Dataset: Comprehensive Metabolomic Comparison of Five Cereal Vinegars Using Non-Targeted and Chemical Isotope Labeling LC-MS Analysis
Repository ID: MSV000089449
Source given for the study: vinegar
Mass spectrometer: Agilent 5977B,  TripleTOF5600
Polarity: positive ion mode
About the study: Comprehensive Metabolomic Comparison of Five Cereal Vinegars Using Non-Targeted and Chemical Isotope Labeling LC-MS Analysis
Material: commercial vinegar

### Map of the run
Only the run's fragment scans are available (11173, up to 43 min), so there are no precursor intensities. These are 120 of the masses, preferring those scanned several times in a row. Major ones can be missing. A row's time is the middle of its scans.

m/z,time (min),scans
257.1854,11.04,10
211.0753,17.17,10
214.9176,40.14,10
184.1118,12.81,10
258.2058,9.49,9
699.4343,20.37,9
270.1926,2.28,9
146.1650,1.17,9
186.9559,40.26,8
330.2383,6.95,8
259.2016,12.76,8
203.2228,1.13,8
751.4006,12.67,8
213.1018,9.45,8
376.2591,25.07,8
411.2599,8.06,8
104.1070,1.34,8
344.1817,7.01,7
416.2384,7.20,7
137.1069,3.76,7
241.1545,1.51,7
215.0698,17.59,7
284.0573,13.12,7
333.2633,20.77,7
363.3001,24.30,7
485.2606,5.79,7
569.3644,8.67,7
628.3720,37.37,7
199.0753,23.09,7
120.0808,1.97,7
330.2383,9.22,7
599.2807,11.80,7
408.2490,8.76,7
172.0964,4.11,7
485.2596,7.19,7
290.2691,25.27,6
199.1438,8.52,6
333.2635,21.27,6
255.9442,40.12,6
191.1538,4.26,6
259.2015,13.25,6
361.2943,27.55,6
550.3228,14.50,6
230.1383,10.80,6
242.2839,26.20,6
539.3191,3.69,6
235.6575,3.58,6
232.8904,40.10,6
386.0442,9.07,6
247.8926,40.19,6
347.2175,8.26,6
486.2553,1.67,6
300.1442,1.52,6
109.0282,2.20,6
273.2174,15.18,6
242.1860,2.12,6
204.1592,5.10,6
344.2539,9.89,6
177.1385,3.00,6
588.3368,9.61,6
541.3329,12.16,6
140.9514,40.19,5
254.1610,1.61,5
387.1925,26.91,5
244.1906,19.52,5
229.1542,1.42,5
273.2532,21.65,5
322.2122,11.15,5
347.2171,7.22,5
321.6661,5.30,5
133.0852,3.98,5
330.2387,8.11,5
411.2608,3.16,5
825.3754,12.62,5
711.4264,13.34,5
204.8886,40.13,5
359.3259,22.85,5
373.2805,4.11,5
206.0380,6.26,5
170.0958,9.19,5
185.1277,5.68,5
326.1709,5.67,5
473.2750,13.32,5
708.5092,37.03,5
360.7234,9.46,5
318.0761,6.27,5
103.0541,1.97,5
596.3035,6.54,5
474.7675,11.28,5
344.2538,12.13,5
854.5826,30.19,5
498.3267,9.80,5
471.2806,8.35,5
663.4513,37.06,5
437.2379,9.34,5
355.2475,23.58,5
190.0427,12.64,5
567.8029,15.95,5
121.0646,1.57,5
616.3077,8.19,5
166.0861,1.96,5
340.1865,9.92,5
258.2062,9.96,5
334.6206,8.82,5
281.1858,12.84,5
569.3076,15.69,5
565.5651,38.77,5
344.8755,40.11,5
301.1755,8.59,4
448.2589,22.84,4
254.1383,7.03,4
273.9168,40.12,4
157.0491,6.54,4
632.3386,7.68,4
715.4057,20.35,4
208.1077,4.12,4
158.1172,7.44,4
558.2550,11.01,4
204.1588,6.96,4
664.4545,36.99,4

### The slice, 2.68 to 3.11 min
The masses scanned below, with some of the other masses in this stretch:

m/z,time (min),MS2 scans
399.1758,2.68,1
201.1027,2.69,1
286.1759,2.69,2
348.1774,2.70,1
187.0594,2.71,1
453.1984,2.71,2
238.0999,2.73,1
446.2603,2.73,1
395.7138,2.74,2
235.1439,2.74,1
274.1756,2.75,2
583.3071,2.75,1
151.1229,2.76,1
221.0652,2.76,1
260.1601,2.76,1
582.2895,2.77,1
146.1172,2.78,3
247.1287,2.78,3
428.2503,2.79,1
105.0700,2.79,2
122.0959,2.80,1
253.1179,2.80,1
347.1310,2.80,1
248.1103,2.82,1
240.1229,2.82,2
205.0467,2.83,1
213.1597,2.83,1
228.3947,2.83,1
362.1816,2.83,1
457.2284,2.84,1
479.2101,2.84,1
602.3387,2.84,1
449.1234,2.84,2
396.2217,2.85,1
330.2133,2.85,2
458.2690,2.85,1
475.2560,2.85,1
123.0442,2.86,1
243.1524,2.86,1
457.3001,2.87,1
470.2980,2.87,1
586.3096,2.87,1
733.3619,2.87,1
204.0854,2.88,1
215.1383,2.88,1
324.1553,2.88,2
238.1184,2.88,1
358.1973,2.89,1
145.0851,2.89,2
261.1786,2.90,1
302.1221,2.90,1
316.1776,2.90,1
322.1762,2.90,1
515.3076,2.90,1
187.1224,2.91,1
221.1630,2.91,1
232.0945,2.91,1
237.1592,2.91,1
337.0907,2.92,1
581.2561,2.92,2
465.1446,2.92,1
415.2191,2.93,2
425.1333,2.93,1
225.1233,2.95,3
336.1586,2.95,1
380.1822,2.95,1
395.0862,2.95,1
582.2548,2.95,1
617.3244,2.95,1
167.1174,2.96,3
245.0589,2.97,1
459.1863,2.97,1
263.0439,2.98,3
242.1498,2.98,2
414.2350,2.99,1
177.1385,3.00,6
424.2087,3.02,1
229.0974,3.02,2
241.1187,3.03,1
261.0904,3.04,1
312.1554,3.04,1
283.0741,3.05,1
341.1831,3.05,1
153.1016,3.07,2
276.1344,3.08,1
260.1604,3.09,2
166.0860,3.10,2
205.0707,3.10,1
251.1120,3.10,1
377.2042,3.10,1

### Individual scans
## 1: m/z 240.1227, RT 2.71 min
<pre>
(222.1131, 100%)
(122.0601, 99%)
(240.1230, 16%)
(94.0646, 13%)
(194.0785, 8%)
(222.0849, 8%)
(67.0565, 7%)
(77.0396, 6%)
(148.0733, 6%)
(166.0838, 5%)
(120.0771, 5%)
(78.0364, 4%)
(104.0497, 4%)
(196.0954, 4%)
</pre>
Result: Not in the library, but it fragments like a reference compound (CCOC(=O)C1=C(C)N=C(C)C(C(=O)OCC)C1C) offset by -28.0313 = -C2H4. Likely C12H17NO4, observed as [M+H]+. The scaffold is a hypothesis.
Peak formulas, by exact mass: 240.1230 = precursor; 222.1131 = C12H16NO3+; 122.0601 = C7H8NO+; 94.0646 = C6H8N+

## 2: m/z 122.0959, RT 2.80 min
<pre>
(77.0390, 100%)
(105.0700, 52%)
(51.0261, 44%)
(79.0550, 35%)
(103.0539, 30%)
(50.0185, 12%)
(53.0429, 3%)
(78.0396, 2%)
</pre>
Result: The ion is C8H12N+.
Peak formulas, by exact mass: 105.0700 = C8H9+; 79.0550 = C6H7+; 77.0390 = C6H5+

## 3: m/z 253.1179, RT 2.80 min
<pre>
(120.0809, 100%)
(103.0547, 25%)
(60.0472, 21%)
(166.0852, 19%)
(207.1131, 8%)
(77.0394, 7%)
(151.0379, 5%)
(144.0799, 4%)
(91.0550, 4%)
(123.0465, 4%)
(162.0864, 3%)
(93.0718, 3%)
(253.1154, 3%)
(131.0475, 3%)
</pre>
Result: Ser-phe, NC(CO)C(=O)NC(Cc1ccccc1)C(=O)O or a close isomer (C12H16N2O4, [M+H]+). Class: Carboxylic acids and derivatives.
Peak formulas, by exact mass: 207.1131 = C11H15N2O2+; 144.0799 = C10H10N+; 120.0809 = C8H10N+; 103.0547 = C8H7+; 91.0550 = C7H7+; 77.0394 = C6H5+

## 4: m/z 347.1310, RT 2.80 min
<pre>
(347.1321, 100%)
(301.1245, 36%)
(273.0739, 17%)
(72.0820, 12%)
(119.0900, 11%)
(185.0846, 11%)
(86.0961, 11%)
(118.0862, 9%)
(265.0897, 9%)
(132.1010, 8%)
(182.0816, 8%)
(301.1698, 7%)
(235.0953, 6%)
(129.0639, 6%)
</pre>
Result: By mass alone: 118.0862 C5H12NO2+, 86.0961 C5H12N+, 72.0820 C4H10N+. Possible markers: 86.0961 (leucine or isoleucine immonium).

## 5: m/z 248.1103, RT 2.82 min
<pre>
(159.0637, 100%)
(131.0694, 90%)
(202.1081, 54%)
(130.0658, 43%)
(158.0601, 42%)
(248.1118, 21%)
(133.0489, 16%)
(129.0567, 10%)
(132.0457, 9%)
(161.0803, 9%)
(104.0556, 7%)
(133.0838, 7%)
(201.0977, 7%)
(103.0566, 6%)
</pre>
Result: By mass alone: 130.0658 C9H8N+. Possible markers: 130.0658 (indole methylene).

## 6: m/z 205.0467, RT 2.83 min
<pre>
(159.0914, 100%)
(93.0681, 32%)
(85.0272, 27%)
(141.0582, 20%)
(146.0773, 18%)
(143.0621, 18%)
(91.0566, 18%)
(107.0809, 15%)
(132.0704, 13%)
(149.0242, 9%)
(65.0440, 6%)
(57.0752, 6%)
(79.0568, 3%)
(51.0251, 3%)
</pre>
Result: C9H10NaO4+; most likely C9H10O4 as [M+Na]+. No structure assigned. Much of the strong signal is not assigned to this ion.

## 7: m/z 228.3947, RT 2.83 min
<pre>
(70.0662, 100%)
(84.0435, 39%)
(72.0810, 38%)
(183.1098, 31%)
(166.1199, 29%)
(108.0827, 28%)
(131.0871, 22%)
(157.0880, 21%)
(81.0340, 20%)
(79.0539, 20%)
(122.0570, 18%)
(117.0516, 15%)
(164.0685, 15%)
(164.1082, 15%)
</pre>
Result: Unassigned.

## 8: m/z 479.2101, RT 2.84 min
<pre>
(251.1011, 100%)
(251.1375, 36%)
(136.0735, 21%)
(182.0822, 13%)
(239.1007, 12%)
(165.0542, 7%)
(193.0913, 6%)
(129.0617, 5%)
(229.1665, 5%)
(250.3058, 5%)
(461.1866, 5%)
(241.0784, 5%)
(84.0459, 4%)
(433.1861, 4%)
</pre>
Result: The ion is C20H32N4NaO8+. This ion alone may not settle the call.
Peak formulas, by exact mass: 182.0822 = C9H12NO3+; 165.0542 = C9H9O3+; 136.0735 = C6H11NNaO+

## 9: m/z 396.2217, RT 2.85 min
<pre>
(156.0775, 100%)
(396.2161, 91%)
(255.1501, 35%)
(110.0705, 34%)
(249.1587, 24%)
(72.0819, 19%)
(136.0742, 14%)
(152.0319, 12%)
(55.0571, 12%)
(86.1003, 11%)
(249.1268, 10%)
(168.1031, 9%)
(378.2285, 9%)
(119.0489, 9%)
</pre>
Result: By mass alone: 72.0819 C4H10N+.

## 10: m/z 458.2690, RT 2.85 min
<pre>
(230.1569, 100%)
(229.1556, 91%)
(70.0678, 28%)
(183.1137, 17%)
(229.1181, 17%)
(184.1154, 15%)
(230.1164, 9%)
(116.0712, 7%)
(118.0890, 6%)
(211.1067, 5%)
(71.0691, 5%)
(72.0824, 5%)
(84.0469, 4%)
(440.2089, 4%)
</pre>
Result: The ion is C21H37N4O7+. The selected precursor is its M+1 isotope peak.

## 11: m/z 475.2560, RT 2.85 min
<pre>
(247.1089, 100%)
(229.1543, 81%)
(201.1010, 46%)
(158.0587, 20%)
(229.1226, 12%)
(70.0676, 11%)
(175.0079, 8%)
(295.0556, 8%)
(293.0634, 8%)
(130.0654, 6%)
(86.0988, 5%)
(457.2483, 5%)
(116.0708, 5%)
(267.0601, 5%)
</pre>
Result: Ion formula probably C21H39N4O6S+.
Peak formulas, by exact mass: 457.2483 = C21H37N4O5S+; 247.1089 = C13H15N2O3+; 229.1543 = C11H21N2O3+; 229.1226 = C15H17O2+; 201.1010 = C12H13N2O+; 130.0654 = C9H8N+; 116.0708 = C5H10NO2+
Chance of each structure for C21H38N4O6S [M+H]+: 0.11 COC(=O)C(NC(=O)C1CCCN1C(=O)C(CCS(C)=O)NC(=O)C(N)C(C)C)C(C)C (in silico); 0.89 not listed

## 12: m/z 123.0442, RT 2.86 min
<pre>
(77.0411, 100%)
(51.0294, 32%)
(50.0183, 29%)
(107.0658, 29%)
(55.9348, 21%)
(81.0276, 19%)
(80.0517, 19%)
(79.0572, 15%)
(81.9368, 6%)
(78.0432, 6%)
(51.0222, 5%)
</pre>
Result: Ion formula probably C7H7O2+. May be an in-source fragment. Much of the strong signal is not assigned to this ion.

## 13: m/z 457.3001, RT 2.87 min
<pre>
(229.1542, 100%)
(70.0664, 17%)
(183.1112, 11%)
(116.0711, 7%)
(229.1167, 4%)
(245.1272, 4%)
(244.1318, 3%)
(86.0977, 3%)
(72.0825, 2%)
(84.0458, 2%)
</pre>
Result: The ion at 229.1542 would be the monomer if this is a proton-bound dimer. By mass alone: 116.0711 C5H10NO2+, 70.0664 C4H8N+. Possible markers: 70.0664 (proline immonium).

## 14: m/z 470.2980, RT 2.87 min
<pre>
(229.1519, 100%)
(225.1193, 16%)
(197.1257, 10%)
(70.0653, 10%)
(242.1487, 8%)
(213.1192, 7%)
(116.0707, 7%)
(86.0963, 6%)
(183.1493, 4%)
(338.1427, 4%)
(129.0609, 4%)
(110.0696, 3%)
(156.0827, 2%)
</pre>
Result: C22H40N5O6+; most likely C22H39N5O6 as [M+H]+. No structure assigned. Class: Polypeptides.
Peak formulas, by exact mass: 242.1487 = C11H20N3O3+; 225.1193 = C6H17N4O5+; 213.1192 = C5H17N4O5+; 197.1257 = C5H17N4O4+; 183.1493 = C10H19N2O+; 116.0707 = C5H10NO2+; 86.0963 = C5H12N+; 70.0653 = C4H8N+

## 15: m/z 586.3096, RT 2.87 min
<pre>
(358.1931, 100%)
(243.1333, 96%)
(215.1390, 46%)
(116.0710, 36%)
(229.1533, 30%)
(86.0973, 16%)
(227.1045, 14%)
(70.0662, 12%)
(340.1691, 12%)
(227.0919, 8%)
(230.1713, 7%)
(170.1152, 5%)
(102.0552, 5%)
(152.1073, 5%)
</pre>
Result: C26H44N5O10+; most likely C26H43N5O10 as [M+H]+. No structure assigned.
Peak formulas, by exact mass: 358.1931 = C11H28N5O8+; 243.1333 = C11H19N2O4+; 227.1045 = C10H15N2O4+; 215.1390 = C10H19N2O3+; 152.1073 = C9H14NO+; 116.0710 = C5H10NO2+; 102.0552 = C4H8NO2+; 86.0973 = C5H12N+; 70.0662 = C4H8N+

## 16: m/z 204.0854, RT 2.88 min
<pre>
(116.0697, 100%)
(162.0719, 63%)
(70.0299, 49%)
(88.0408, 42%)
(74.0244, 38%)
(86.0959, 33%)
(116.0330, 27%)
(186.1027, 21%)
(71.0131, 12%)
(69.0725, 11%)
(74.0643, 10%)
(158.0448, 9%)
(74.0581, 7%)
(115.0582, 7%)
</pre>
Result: C8H14NO5+; most likely C8H13NO5 as [M+H]+. No structure assigned. Class: Carboxylic acids and derivatives.
Peak formulas, by exact mass: 158.0448 = C6H8NO4+; 116.0697 = C5H10NO2+; 86.0959 = C5H12N+; 74.0244 = C2H4NO2+; 71.0131 = C3H3O2+; 70.0299 = C3H4NO+
Chance of each structure for C8H13NO5 [M+H]+: 0.09 2-acetamido-4-ethoxy-4-oxobutanoic acid, CCOC(=O)CC(NC(C)=O)C(=O)O (in silico); 0.07 2-(butanoylamino)butanedioic acid, CCCC(=O)NC(CC(=O)O)C(=O)O; 0.84 not listed

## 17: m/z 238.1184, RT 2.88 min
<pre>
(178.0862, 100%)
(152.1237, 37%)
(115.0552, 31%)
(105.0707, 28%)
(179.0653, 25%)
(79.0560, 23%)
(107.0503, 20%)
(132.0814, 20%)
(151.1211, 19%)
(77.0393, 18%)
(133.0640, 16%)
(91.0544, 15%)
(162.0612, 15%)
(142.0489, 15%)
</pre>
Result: By mass alone: 132.0814 C9H10N+, 107.0503 C7H7O+, 105.0707 C8H9+, 91.0544 C7H7+, 77.0393 C6H5+. Possible markers: 91.0544 (benzyl or tropylium).

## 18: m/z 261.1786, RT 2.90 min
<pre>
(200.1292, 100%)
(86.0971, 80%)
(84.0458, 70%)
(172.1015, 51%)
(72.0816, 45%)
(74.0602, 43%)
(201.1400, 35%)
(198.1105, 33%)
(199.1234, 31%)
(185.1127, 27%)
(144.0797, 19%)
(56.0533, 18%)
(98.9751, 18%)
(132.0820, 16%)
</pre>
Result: Unassigned.

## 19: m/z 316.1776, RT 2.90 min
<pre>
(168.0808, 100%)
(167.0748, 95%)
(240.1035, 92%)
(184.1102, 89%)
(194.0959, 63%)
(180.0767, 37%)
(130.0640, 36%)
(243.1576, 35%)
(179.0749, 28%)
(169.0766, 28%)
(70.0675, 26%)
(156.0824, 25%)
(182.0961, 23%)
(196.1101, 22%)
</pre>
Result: Unassigned.

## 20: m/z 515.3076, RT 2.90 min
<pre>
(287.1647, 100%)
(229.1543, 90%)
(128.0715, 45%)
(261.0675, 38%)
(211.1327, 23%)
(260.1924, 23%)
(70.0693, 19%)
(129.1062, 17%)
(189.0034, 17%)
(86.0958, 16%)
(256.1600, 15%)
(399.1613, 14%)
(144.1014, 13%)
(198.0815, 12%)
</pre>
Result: By mass alone: 128.0715 C6H10NO2+, 86.0958 C5H12N+. Possible markers: 86.0958 (leucine or isoleucine immonium).

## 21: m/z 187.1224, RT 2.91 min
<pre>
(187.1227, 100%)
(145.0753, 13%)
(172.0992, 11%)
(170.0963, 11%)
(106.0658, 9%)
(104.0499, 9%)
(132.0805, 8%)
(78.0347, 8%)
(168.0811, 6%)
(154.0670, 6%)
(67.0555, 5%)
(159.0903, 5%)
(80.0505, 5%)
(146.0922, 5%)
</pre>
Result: Ion formula probably C12H15N2+.
Peak formulas, by exact mass: 187.1227 = precursor; 172.0992 = C11H12N2+•; 170.0963 = C12H12N+; 145.0753 = C9H9N2+; 132.0805 = C9H10N+; 106.0658 = C7H8N+; 104.0499 = C7H6N+; 80.0505 = C5H6N+; 78.0347 = C5H4N+

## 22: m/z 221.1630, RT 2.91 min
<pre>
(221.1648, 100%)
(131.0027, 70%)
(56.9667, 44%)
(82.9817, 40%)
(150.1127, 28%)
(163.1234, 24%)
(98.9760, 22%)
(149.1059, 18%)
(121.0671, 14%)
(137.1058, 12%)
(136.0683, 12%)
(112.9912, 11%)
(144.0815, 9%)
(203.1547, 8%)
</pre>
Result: By mass alone: 150.1127 C6H16NO3+.

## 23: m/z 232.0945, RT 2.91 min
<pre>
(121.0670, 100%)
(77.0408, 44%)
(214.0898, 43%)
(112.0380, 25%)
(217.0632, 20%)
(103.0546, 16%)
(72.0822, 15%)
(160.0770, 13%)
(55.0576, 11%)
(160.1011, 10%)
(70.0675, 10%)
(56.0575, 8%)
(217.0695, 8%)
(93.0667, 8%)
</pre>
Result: By mass alone: 103.0546 C8H7+.

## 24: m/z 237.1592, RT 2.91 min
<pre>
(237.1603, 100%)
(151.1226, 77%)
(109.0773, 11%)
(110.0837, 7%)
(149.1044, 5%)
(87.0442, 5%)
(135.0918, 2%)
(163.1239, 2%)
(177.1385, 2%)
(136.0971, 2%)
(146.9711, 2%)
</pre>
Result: The ion is C13H21N2O2+.
Peak formulas, by exact mass: 237.1603 = precursor; 151.1226 = C9H15N2+; 109.0773 = C6H9N2+; 87.0442 = C4H7O2+

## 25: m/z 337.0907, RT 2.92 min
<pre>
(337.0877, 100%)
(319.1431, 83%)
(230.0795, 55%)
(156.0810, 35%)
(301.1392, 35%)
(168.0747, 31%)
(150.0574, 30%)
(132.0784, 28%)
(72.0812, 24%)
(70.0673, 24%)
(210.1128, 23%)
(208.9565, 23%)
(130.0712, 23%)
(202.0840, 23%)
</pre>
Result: By mass alone: 156.0810 C11H10N+, 72.0812 C4H10N+.

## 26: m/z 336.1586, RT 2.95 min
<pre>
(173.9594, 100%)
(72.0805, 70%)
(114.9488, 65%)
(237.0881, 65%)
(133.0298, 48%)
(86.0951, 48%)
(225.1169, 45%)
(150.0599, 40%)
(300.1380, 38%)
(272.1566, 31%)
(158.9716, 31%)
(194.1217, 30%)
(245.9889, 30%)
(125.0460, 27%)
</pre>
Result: Mass differences fit 2 H2O to 300.1380. By mass alone: 72.0805 C4H10N+.

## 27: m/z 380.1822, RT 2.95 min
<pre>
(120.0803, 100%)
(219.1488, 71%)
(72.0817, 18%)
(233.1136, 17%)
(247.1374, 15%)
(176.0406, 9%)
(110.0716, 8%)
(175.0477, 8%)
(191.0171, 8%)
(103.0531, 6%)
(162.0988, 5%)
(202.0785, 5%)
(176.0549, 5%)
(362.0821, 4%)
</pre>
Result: C18H26N3O6+; most likely C18H25N3O6 as [M+H]+. No structure assigned.
Peak formulas, by exact mass: 233.1136 = C9H17N2O5+; 219.1488 = C13H19N2O+; 176.0549 = C6H10NO5+; 120.0803 = C8H10N+; 110.0716 = C5H8N3+; 72.0817 = C4H10N+
Chance of each structure for C18H25N3O6 [M+H]+: 0.20 Phe-Val-Asp, CC(C)C(NC(=O)C(N)Cc1ccccc1)C(=O)NC(CC(=O)O)C(=O)O; 0.12 Phe-Asp-Val, CC(C)C(NC(=O)C(CC(=O)O)NC(=O)C(N)Cc1ccccc1)C(=O)O; 0.03 Val-Phe-Asp, CC(C)C(N)C(=O)NC(Cc1ccccc1)C(=O)NC(CC(=O)O)C(=O)O; 0.65 not listed

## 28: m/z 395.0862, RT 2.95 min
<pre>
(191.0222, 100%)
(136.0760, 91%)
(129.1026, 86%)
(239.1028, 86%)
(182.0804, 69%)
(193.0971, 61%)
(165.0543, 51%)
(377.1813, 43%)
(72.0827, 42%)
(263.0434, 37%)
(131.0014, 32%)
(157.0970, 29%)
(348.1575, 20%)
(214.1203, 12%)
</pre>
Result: Mass differences fit C5H8O4 to 263.0434. Formula candidates: C13H20N2O10P+, score 0.10.

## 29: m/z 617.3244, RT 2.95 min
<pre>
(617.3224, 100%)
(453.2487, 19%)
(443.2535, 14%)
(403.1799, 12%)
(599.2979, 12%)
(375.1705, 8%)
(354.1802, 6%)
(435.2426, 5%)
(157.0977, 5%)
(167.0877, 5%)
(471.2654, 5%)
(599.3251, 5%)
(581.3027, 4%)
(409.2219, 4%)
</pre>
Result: Mass differences fit 2 H2O to 581.3027, C6H10O4 to 471.2654.

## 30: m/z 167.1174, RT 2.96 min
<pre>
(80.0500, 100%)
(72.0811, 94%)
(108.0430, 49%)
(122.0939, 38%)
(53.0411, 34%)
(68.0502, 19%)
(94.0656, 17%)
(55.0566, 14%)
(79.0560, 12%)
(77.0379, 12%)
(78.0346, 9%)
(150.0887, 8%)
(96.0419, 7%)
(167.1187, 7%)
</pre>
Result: C9H15N2O+; most likely C9H14N2O as [M+H]+. No structure assigned.
Peak formulas, by exact mass: 167.1187 = precursor; 94.0656 = C6H8N+; 80.0500 = C5H6N+; 78.0346 = C5H4N+; 77.0379 = C6H5+; 72.0811 = C4H10N+; 68.0502 = C4H6N+

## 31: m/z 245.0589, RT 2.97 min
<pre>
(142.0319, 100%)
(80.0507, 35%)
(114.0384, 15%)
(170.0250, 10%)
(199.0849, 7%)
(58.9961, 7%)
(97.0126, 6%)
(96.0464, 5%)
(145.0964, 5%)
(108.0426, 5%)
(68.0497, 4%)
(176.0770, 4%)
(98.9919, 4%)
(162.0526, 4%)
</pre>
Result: C9H13N2O4S+; most likely C9H12N2O4S as [M+H]+. No structure assigned. Class: Carboxylic acids and derivatives.
Peak formulas, by exact mass: 145.0964 = C6H13N2O2+; 142.0319 = C6H8NOS+; 114.0384 = C5H8NS+; 80.0507 = C5H6N+; 58.9961 = C2H3S+
Chance of each structure for C9H12N2O4S [M+H]+: 0.10 O=C(O)CNC(=O)C1CSC2CCC(=O)N21 (in silico); 0.05 O=C(O)CNC(=O)C12CCC(=O)N1CCS2 (in silico); 0.85 not listed

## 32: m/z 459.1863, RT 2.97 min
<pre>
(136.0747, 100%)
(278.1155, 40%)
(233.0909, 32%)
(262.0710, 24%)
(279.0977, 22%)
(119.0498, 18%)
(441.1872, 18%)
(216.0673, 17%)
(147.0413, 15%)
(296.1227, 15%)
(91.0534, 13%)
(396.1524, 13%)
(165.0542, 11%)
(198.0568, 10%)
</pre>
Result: C22H27N4O7+; most likely C22H26N4O7 as [M+H]+. No structure assigned.
Peak formulas, by exact mass: 296.1227 = C13H18N3O5+; 279.0977 = C13H15N2O5+; 262.0710 = C13H12NO5+; 233.0909 = C12H13N2O3+; 216.0673 = C12H10NO3+; 165.0542 = C9H9O3+; 147.0413 = C4H7N2O4+; 119.0498 = C8H7O+; 91.0534 = C7H7+
Chance of each structure for C22H26N4O7 [M+H]+: 0.20 Tyr-Asn-Tyr, NC(=O)CC(NC(=O)C(N)Cc1ccc(O)cc1)C(=O)NC(Cc1ccc(O)cc1)C(=O)O; 0.11 NC(Cc1ccc(O)cc1)C(=O)NCC(=O)NCC(=O)NC(Cc1ccc(O)cc1)C(=O)O; 0.08 Asn-Tyr-Tyr, NC(=O)CC(N)C(=O)NC(Cc1ccc(O)cc1)C(=O)NC(Cc1ccc(O)cc1)C(=O)O; 0.07 Tyr-Tyr-Asn, NC(=O)CC(NC(=O)C(Cc1ccc(O)cc1)NC(=O)C(N)Cc1ccc(O)cc1)C(=O)O; 0.54 not listed

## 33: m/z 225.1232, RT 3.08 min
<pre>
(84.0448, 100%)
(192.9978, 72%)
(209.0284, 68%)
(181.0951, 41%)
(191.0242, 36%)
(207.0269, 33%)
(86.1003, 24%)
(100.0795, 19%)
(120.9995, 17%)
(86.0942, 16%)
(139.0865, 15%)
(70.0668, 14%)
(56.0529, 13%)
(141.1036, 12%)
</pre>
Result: C11H17N2O3+; most likely C11H16N2O3 as [M+H]+. No structure assigned. Much of the strong signal is not assigned to this ion.

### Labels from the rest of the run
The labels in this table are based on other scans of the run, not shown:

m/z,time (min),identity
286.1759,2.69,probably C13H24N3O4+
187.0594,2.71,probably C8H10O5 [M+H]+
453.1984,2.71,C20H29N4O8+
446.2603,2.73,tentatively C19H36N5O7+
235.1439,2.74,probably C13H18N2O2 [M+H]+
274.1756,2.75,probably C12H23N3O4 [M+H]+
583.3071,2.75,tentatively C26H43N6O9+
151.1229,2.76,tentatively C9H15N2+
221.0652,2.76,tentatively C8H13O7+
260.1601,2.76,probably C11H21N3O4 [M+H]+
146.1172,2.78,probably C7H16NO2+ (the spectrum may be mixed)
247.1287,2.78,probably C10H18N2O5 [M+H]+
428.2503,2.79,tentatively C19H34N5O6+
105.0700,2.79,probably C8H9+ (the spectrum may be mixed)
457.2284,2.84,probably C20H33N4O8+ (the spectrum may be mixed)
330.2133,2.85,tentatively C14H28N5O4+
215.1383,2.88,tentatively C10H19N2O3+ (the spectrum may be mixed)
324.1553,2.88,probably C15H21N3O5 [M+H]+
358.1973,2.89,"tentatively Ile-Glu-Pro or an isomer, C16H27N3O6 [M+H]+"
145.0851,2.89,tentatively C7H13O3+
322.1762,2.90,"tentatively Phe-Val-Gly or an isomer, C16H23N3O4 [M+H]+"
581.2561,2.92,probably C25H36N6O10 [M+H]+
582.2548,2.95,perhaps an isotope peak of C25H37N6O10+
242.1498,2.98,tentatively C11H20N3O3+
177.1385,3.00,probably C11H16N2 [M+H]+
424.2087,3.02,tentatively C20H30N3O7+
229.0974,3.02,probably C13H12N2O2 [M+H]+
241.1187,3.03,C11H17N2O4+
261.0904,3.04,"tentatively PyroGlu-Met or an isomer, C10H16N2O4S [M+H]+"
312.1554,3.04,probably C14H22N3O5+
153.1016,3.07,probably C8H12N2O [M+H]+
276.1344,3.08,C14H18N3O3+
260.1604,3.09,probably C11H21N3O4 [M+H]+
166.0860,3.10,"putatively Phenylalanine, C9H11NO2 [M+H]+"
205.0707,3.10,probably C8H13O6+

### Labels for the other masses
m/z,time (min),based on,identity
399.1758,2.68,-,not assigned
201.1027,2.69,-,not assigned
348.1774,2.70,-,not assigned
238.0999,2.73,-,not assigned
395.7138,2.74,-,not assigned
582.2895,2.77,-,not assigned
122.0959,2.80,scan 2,C8H12N+
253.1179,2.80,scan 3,"Ser-phe or an isomer, C12H16N2O4 [M+H]+"
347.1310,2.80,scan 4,not assigned
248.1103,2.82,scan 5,not assigned
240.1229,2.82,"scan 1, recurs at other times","probably C12H17NO4 [M+H]+ (perhaps background, or a peak's tail)"
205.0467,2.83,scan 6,probably C9H10O4 [M+Na]+ (the spectrum may be mixed)
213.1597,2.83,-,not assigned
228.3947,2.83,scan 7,not assigned
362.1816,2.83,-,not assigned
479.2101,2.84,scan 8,probably C20H32N4NaO8+
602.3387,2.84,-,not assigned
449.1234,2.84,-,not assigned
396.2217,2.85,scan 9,not assigned
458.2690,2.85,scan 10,perhaps an isotope peak of C21H37N4O7+
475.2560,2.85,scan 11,tentatively C21H39N4O6S+
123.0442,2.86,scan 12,tentatively C7H7O2+ (the spectrum may be mixed)
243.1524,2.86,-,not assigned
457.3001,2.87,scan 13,not assigned
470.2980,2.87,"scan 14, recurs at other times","probably C22H39N5O6 [M+H]+ (perhaps background, or a peak's tail)"
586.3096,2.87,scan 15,probably C26H43N5O10 [M+H]+
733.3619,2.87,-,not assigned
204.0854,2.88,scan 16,probably C8H13NO5 [M+H]+
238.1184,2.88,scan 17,not assigned
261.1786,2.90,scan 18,not assigned
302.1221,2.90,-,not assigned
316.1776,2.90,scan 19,not assigned
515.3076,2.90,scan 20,not assigned
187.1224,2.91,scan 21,tentatively C12H15N2+
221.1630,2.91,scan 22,not assigned
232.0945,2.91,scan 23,not assigned
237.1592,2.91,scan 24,C13H21N2O2+
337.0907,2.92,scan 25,not assigned
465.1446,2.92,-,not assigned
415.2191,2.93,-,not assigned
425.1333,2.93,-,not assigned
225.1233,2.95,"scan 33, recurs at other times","probably C11H16N2O3 [M+H]+ (the spectrum may be mixed) (perhaps background, or a peak's tail)"
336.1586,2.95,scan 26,not assigned
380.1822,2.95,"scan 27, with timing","probably C18H25N3O6 [M+H]+, though it may just be [M+Na]+ of the molecule that gives 358.1973 (tentatively Ile-Glu-Pro or an isomer)"
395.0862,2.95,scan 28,not assigned
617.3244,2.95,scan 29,not assigned
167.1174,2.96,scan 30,probably C9H14N2O [M+H]+
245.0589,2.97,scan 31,probably C9H12N2O4S [M+H]+
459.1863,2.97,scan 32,probably C22H26N4O7 [M+H]+
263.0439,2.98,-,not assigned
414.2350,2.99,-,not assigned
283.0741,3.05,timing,probably [M+Na]+ of the molecule that gives 261.0904 (tentatively PyroGlu-Met or an isomer)
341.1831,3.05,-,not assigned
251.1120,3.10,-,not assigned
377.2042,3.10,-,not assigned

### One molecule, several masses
- At 3.04 min, 2 masses probably come from one molecule, tentatively PyroGlu-Met or an isomer (C10H16N2O4S): 261.0904 [M+H]+ and 283.0741 [M+Na]+.